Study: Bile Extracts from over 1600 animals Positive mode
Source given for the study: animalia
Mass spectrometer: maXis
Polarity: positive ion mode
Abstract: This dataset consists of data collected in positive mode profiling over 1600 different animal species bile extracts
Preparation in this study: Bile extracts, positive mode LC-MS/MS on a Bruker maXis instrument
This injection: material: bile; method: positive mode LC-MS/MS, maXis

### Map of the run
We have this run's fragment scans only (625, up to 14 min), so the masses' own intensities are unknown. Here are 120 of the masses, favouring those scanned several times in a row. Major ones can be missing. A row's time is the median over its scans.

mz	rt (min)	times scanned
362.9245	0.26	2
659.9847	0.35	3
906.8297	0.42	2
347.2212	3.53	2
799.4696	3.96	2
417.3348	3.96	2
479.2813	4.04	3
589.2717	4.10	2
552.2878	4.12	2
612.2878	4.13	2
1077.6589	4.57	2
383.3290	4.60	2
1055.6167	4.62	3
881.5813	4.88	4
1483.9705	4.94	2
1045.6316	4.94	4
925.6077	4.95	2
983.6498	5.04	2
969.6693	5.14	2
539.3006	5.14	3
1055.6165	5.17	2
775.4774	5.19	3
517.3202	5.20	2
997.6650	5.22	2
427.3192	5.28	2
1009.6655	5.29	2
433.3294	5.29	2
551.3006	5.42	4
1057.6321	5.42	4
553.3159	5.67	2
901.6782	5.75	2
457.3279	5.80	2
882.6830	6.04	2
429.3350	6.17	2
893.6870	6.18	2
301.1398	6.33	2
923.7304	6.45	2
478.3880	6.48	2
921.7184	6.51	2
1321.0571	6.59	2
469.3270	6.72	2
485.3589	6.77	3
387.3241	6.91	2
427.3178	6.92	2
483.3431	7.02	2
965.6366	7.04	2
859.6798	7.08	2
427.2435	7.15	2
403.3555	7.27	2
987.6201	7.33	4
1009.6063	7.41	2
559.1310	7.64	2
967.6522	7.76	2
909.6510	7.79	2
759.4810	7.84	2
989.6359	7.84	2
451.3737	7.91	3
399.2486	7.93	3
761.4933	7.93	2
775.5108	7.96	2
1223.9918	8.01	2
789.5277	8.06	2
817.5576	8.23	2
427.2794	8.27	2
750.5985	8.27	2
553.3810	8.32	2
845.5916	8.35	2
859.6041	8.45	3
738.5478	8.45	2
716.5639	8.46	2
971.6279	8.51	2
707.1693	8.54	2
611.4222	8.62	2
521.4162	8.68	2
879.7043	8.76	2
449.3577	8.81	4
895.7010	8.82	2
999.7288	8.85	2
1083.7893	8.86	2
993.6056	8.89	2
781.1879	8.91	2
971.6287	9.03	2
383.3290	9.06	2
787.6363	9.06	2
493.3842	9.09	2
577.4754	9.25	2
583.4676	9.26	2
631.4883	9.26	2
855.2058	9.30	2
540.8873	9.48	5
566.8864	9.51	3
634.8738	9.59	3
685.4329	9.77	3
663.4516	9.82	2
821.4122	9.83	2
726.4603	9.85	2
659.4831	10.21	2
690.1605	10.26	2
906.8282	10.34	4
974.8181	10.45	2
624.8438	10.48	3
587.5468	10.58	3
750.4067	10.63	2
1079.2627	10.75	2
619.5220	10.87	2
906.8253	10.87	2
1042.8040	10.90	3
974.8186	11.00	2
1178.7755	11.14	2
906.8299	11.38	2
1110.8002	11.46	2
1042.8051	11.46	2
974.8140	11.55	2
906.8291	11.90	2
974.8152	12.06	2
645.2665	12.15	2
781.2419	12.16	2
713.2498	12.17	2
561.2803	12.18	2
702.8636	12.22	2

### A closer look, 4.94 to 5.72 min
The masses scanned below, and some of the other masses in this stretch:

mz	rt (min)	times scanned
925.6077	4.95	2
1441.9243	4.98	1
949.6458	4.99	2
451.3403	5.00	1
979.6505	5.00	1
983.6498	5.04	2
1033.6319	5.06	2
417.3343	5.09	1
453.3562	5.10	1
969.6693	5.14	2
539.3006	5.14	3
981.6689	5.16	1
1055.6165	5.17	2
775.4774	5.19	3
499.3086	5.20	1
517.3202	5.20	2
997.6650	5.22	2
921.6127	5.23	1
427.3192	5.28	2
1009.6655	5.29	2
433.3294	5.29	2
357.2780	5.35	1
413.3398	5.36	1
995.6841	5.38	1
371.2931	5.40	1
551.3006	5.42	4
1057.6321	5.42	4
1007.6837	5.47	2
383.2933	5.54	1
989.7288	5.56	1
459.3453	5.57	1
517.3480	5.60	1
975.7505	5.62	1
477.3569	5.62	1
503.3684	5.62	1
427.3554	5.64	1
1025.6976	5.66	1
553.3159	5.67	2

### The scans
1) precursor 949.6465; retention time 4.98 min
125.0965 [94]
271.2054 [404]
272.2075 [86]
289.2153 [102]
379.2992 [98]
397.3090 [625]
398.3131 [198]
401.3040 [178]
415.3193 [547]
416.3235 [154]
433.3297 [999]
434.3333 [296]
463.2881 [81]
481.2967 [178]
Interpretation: Composition C54H90N2NaO10+; not identified further. This ion alone may not settle the call. (p = 0.92).
Peak formulas, by exact mass: 125.0965 = C8H13O+

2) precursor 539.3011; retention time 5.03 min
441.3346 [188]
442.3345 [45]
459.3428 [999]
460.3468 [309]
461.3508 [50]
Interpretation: Ion C27H48NaO7S+, likely [M+Na]+ of C27H48O7S; structure open. (p = 0.87).
Peak formulas, by exact mass: 459.3428 = C27H48NaO4+ loss of SO3; 441.3346 = C27H46NaO3+ loss of H2O4S

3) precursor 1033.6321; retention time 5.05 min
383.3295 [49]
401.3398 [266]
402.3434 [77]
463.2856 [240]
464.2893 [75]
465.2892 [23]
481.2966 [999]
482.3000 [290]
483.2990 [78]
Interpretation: Ion formula probably C54H97O14S2+. (p = 0.83). Likely class: Steroids and steroid derivatives.
Peak formulas, by exact mass: 401.3398 = C27H45O2+; 383.3295 = C27H43O+

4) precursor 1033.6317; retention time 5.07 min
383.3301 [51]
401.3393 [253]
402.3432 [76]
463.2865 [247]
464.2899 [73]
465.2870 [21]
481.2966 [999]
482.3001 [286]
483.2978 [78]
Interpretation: Ion formula probably C54H97O14S2+. (p = 0.83).
Peak formulas, by exact mass: 401.3393 = C27H45O2+

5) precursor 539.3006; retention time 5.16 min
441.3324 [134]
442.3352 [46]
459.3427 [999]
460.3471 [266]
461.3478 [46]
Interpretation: Ion C27H48NaO7S+, likely [M+Na]+ of C27H48O7S; structure open. (p = 0.87).
Peak formulas, by exact mass: 459.3427 = C27H48NaO4+ loss of SO3; 441.3324 = C27H46NaO3+ loss of H2O4S

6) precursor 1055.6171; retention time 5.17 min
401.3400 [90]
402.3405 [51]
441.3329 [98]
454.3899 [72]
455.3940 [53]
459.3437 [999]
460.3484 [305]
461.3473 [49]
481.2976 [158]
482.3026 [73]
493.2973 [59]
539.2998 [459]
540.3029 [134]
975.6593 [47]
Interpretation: Elutes with scan 2, and the two masses fit one molecule, C27H48O7S, as [M+Na]+ there and [2M+Na]+ here. So this ion is probably C54H96NaO14S2+.
Peak formulas, by exact mass: 975.6593 = C54H96NaO11S+ loss of SO3; 455.3940 = C28H55O2S+

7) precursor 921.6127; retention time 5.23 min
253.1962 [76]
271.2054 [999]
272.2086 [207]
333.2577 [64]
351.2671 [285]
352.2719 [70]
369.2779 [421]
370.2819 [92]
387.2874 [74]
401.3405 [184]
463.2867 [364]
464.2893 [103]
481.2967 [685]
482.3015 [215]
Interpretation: Composition C52H86N2NaO10+; not identified further. This scan alone may not settle the call. (p = 0.97).
Peak formulas, by exact mass: 253.1962 = C19H25+

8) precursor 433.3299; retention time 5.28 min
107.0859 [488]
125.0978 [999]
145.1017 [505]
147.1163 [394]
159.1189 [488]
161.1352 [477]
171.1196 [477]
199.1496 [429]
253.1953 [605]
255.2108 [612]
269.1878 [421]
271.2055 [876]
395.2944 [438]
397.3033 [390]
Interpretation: Composition C27H45O4+; not identified further.

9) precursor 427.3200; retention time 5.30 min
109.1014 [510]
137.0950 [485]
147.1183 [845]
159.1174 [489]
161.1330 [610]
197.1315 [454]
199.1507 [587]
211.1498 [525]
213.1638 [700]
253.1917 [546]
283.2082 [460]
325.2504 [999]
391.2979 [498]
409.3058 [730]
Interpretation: Composition C28H43O3+; not identified further. This scan alone may not settle the call. (p = 0.98).
Peak formulas, by exact mass: 409.3058 = C28H41O2+ loss of H2O; 391.2979 = C28H39O+ loss of 2 H2O; 325.2504 = C23H33O+ loss of C5H10O2; 213.1638 = C16H21+; 211.1498 = C16H19+; 197.1315 = C15H17+; 161.1330 = C12H17+; 159.1174 = C12H15+; 137.0950 = C9H13O+; 109.1014 = C8H13+

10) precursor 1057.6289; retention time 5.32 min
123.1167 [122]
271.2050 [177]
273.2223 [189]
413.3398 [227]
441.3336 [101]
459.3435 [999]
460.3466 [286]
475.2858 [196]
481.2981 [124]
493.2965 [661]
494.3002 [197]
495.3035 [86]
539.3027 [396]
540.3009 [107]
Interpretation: Ion formula probably C52H96N2NaO14P2+. This ion alone may not settle the call. (p = 0.73).
Peak formulas, by exact mass: 273.2223 = C19H29O+; 123.1167 = C9H15+

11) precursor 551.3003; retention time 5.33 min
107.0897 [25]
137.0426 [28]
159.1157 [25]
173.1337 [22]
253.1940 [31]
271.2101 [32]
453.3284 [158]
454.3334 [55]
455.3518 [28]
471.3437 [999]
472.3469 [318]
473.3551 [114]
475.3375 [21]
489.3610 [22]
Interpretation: Ion C28H48NaO7S+, likely [M+Na]+ of C28H48O7S; structure open. (p = 0.96). Likely class: Steroids and steroid derivatives.
Peak formulas, by exact mass: 471.3437 = C28H48NaO4+ loss of SO3

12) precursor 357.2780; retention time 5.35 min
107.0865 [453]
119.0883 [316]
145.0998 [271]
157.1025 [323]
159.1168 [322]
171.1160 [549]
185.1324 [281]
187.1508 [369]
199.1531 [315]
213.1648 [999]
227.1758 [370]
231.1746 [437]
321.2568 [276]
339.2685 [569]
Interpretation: Ion C24H37O2+, likely [M+H-2H2O]+ of C24H40O4; structure open. (p = 0.82). Likely class: Steroids and steroid derivatives.
Ranked candidates for C24H40O4 [M+H-2H2O]+: 3alpha,7alpha,12alpha-Trihydroxy-5beta-cholan-24-al, CC(CCC=O)C1CCC2C3C(O)CC4CC(O)CCC4(C)C3CC(O)C12C (0.46); CC1OC1C(C)C1CCC2C3C(O)CC4CC(O)CCC4(C)C3CC(O)C12C (0.04); something else (0.50)
Peak formulas, by exact mass: 339.2685 = C24H35O+ loss of H2O; 321.2568 = C24H33+ loss of 2 H2O; 231.1746 = C16H23O+ loss of C8H14O; 213.1648 = C16H21+ loss of C8H16O2; 185.1324 = C14H17+ loss of C10H20O2; 171.1160 = C13H15+ loss of C11H22O2; 159.1168 = C12H15+ loss of C12H22O2; 157.1025 = C12H13+; 145.0998 = C11H13+; 107.0865 = C8H11+

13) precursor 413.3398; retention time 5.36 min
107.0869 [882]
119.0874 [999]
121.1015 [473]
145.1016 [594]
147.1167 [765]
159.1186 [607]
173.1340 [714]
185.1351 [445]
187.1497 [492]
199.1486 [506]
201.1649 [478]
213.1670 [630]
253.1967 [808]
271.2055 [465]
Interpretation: Ion formula probably C28H45O2+. (p = 0.90). Likely class: Steroids and steroid derivatives.
Peak formulas, by exact mass: 271.2055 = C19H27O+ loss of C9H18O; 253.1967 = C19H25+ loss of C9H20O2; 201.1649 = C15H21+; 199.1486 = C15H19+; 147.1167 = C11H15+; 145.1016 = C11H13+; 121.1015 = C9H13+; 107.0869 = C8H11+

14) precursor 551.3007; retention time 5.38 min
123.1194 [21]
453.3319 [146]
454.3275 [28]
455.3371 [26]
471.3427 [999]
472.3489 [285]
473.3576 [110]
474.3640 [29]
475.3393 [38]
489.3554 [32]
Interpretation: Ion C28H48NaO7S+, likely [M+Na]+ of C28H48O7S; structure open. (p = 0.98). Likely class: Steroids and steroid derivatives.
Peak formulas, by exact mass: 471.3427 = C28H48NaO4+ loss of SO3; 453.3319 = C28H46NaO3+ loss of H2O4S

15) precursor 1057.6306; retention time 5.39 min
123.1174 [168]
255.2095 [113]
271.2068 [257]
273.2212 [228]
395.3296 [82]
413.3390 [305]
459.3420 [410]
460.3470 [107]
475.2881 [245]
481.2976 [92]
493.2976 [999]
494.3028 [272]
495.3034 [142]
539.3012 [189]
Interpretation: Ion formula probably C52H96N2NaO14P2+. This ion alone may not settle the call. (p = 0.73).
Peak formulas, by exact mass: 273.2212 = C19H29O+; 123.1174 = C9H15+

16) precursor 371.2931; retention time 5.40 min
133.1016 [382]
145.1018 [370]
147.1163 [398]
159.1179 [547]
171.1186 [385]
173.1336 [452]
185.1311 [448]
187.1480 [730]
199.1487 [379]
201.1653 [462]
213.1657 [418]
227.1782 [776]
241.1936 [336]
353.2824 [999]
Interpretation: Composition C25H39O2+; not identified further. (p = 1.00). Likely class: Steroids and steroid derivatives.
Ranked candidates: 26,27-dinor-3,6,12-trihydroxy-5-cholestan-24-one, CC(=O)CCC(C)C1CCC2C3C(O)CC4CC(O)CCC4(C)C3CC(O)C12C as [M+H-2H2O]+ (0.11); CC(C=O)CC(C)C1CCC2C3C(O)CC4CC(O)CCC4(C)C3CC(O)C12C as [M+H-2H2O]+ (0.07); CC(=O)CCC(C)C1CCC2=C3CCC4CC(O)CCC4(C)C3CC(O)C21C as [M+H-H2O]+ (0.06); something else (0.76)
Peak formulas, by exact mass: 353.2824 = C25H37O+ loss of H2O; 241.1936 = C18H25+ loss of C7H14O2; 227.1782 = C17H23+ loss of C8H16O2; 201.1653 = C15H21+ loss of C10H18O2; 199.1487 = C15H19+ loss of C10H20O2; 187.1480 = C14H19+ loss of C11H20O2; 185.1311 = C14H17+ loss of C11H22O2; 173.1336 = C13H17+ loss of C12H22O2; 159.1179 = C12H15+; 147.1163 = C11H15+; 145.1018 = C11H13+; 133.1016 = C10H13+

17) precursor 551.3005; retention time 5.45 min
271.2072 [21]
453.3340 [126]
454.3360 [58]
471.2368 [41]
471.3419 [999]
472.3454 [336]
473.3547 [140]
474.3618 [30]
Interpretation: Ion C28H48NaO7S+, likely [M+Na]+ of C28H48O7S; structure open. (p = 0.98). Likely class: Steroids and steroid derivatives.
Peak formulas, by exact mass: 471.3419 = C28H48NaO4+ loss of SO3; 453.3340 = C28H46NaO3+ loss of H2O4S

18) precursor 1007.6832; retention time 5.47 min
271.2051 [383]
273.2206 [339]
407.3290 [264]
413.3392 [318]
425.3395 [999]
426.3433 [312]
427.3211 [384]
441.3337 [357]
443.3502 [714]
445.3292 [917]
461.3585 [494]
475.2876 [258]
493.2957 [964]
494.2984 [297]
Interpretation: A weak lead: LPC O-18:3, C26H50NO6P, [2M+H]+. This ion alone may not settle the call. (p = 0.62).
Peak formulas, by exact mass: 273.2206 = C19H29O+

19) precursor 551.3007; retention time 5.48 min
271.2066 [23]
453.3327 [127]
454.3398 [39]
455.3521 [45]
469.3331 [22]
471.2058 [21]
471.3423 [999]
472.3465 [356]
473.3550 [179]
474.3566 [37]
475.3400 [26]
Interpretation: Ion C28H48NaO7S+, likely [M+Na]+ of C28H48O7S; structure open. (p = 0.98). Likely class: Steroids and steroid derivatives.
Peak formulas, by exact mass: 471.3423 = C28H48NaO4+ loss of SO3; 455.3521 = C28H48NaO3+ loss of O4S; 453.3327 = C28H46NaO3+ loss of H2O4S

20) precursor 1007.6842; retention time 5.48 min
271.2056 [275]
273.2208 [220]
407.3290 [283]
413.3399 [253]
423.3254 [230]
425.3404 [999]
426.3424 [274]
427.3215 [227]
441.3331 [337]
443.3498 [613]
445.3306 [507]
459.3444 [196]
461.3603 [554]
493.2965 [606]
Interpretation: A weak lead: LPC O-18:3, C26H50NO6P, [2M+H]+. This ion alone may not settle the call. (p = 0.57).
Peak formulas, by exact mass: 273.2208 = C19H29O+

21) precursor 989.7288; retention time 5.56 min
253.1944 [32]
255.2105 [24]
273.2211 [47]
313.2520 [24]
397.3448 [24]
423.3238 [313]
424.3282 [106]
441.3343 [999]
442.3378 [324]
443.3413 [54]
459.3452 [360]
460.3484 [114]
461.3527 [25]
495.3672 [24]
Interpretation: Ion C58H101O12+, likely [2M+H]+ of C29H50O6; structure open. (p = 0.85). Likely class: Steroids and steroid derivatives. This ion alone may not settle the call.
Peak formulas, by exact mass: 459.3452 = C29H47O4+; 441.3343 = C29H45O3+; 423.3238 = C29H43O2+; 273.2211 = C19H29O+

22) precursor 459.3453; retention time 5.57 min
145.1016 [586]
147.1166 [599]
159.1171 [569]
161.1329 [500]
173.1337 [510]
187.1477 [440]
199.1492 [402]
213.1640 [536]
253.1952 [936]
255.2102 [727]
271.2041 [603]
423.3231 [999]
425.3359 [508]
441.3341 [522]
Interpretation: Comes out with scan 21, and together they fit one molecule, C29H50O6, as [2M+H]+ there and [M+H-2H2O]+ here. So this ion is probably C29H47O4+.
Peak formulas, by exact mass: 441.3341 = C29H45O3+ loss of H2O; 423.3231 = C29H43O2+ loss of 2 H2O; 271.2041 = C19H27O+ loss of C10H20O3; 255.2102 = C19H27+; 253.1952 = C19H25+; 213.1640 = C16H21+; 199.1492 = C15H19+; 187.1477 = C14H19+; 173.1337 = C13H17+; 161.1329 = C12H17+; 159.1171 = C12H15+; 147.1166 = C11H15+; 145.1016 = C11H13+

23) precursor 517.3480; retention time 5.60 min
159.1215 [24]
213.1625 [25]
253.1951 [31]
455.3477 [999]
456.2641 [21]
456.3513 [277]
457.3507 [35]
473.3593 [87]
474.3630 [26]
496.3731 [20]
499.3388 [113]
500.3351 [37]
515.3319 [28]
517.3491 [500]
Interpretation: Ion C29H50NaO6+, likely [M+Na]+ of C29H50O6; structure open. (p = 0.71).
Peak formulas, by exact mass: 517.3491 = precursor; 499.3388 = C29H48NaO5+ loss of H2O; 473.3593 = C28H50NaO4+ loss of CO2; 455.3477 = C28H48NaO3+ loss of CH2O3

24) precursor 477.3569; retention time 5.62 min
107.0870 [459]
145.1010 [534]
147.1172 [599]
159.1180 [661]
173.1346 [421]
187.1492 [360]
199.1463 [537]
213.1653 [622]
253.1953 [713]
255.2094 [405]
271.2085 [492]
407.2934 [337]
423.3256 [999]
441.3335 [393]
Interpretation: Comes out with scan 21, and the two masses fit one molecule, C29H50O6, as [2M+H]+ there and [M+H-H2O]+ here. The ion is then C29H49O5+.
Peak formulas, by exact mass: 441.3335 = C29H45O3+ loss of 2 H2O; 423.3256 = C29H43O2+ loss of 3 H2O; 255.2094 = C19H27+; 253.1953 = C19H25+; 213.1653 = C16H21+; 199.1463 = C15H19+; 187.1492 = C14H19+; 159.1180 = C12H15+; 147.1172 = C11H15+; 145.1010 = C11H13+

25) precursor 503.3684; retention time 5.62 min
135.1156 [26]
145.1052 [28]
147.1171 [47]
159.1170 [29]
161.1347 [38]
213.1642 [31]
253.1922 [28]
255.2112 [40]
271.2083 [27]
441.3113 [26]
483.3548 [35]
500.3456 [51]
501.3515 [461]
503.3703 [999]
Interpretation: Low-mass fragments fit 159.1170 C12H15+, 147.1171 C11H15+. Formula: undetermined. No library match.

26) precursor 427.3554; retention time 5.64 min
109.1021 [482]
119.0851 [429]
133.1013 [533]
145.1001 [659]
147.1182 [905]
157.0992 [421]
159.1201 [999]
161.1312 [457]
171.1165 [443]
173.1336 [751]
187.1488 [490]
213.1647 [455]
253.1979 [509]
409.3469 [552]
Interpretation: Ion formula probably C24H47N2O4+. This ion alone may not settle the call. (p = 0.71).
Peak formulas, by exact mass: 213.1647 = C16H21+; 187.1488 = C14H19+; 173.1336 = C13H17+; 171.1165 = C13H15+; 161.1312 = C12H17+; 145.1001 = C11H13+; 133.1013 = C10H13+; 119.0851 = C9H11+; 109.1021 = C8H13+

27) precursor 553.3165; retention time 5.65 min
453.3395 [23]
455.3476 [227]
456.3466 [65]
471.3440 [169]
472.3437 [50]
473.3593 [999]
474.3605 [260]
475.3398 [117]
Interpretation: Ion C28H50NaO7S+, likely [M+Na]+ of C28H50O7S; structure open. (p = 0.98). Likely class: Steroids and steroid derivatives.
Peak formulas, by exact mass: 475.3398 = C27H48NaO5+ loss of CH2O2S; 473.3593 = C28H50NaO4+ loss of SO3; 471.3440 = C28H48NaO4+ loss of H2O3S; 455.3476 = C28H48NaO3+ loss of H2O4S

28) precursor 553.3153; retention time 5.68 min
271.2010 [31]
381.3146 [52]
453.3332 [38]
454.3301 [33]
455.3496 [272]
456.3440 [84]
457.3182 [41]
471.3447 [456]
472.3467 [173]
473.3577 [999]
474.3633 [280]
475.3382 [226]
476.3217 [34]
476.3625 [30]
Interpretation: Ion C28H50NaO7S+, likely [M+Na]+ of C28H50O7S; structure open. (p = 0.96). Likely class: Steroids and steroid derivatives.
Peak formulas, by exact mass: 475.3382 = C27H48NaO5+ loss of CH2O2S; 473.3577 = C28H50NaO4+ loss of SO3; 471.3447 = C28H48NaO4+ loss of H2O3S; 457.3182 = C25H45O7+ loss of C3H5NaS; 455.3496 = C28H48NaO3+ loss of H2O4S

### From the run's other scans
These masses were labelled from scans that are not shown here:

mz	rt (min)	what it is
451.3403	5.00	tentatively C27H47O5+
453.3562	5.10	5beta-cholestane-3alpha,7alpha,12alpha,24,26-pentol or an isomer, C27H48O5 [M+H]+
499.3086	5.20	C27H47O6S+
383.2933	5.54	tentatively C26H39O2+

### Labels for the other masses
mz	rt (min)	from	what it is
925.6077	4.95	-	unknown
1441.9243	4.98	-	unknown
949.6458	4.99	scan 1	probably C54H90N2NaO10+
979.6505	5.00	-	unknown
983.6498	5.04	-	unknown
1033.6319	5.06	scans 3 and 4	tentatively C54H97O14S2+
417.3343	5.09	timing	probably [M+H-2H2O]+ of the molecule that gives 453.3562 (C27H48O5)
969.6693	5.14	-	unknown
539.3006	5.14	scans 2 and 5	probably C27H48O7S [M+Na]+
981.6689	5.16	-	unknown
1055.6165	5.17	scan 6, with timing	probably [2M+Na]+ of the molecule that gives 539.3006 (C27H48O7S)
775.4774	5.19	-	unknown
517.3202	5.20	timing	probably [M+H]+ of the molecule that gives 539.3006 (C27H48O7S)
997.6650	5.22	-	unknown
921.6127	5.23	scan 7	probably C52H86N2NaO10+
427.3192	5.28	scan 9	probably C28H43O3+
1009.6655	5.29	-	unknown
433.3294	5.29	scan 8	probably C27H45O4+
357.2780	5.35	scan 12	probably C24H40O4 [M+H-2H2O]+
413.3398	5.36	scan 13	tentatively C28H45O2+
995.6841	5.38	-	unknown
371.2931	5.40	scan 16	C25H39O2+
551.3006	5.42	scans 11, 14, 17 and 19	probably C28H48O7S [M+Na]+
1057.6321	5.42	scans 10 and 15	tentatively C52H96N2NaO14P2+
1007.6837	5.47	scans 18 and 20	tentatively LPC O-18:3, C26H50NO6P [2M+H]+
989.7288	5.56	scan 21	probably C29H50O6 [2M+H]+
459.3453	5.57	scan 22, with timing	probably [M+H-2H2O]+ of the molecule that gives 989.7288 (C29H50O6)
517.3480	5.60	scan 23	probably C29H50O6 [M+Na]+
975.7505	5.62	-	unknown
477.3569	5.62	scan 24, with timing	probably [M+H-H2O]+ of the molecule that gives 989.7288 (C29H50O6)
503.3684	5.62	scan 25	unknown
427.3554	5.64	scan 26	tentatively C24H47N2O4+
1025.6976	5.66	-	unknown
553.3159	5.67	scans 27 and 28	probably C28H50O7S [M+Na]+

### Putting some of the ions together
- At 5.10 min, 2 masses probably come from one molecule, 5beta-cholestane-3alpha,7alpha,12alpha,24,26-pentol or an isomer (C27H48O5): 453.3562 [M+H]+ and 417.3343 [M+H-2H2O]+.
- At 5.14 min, 3 masses probably come from one molecule, C27H48O7S: 539.3006 [M+Na]+, 517.3202 [M+H]+ and 1055.6165 [2M+Na]+.
- At 5.56 min, 3 masses probably come from one molecule, C29H50O6: 989.7288 [2M+H]+, 477.3569 [M+H-H2O]+ and 459.3453 [M+H-2H2O]+.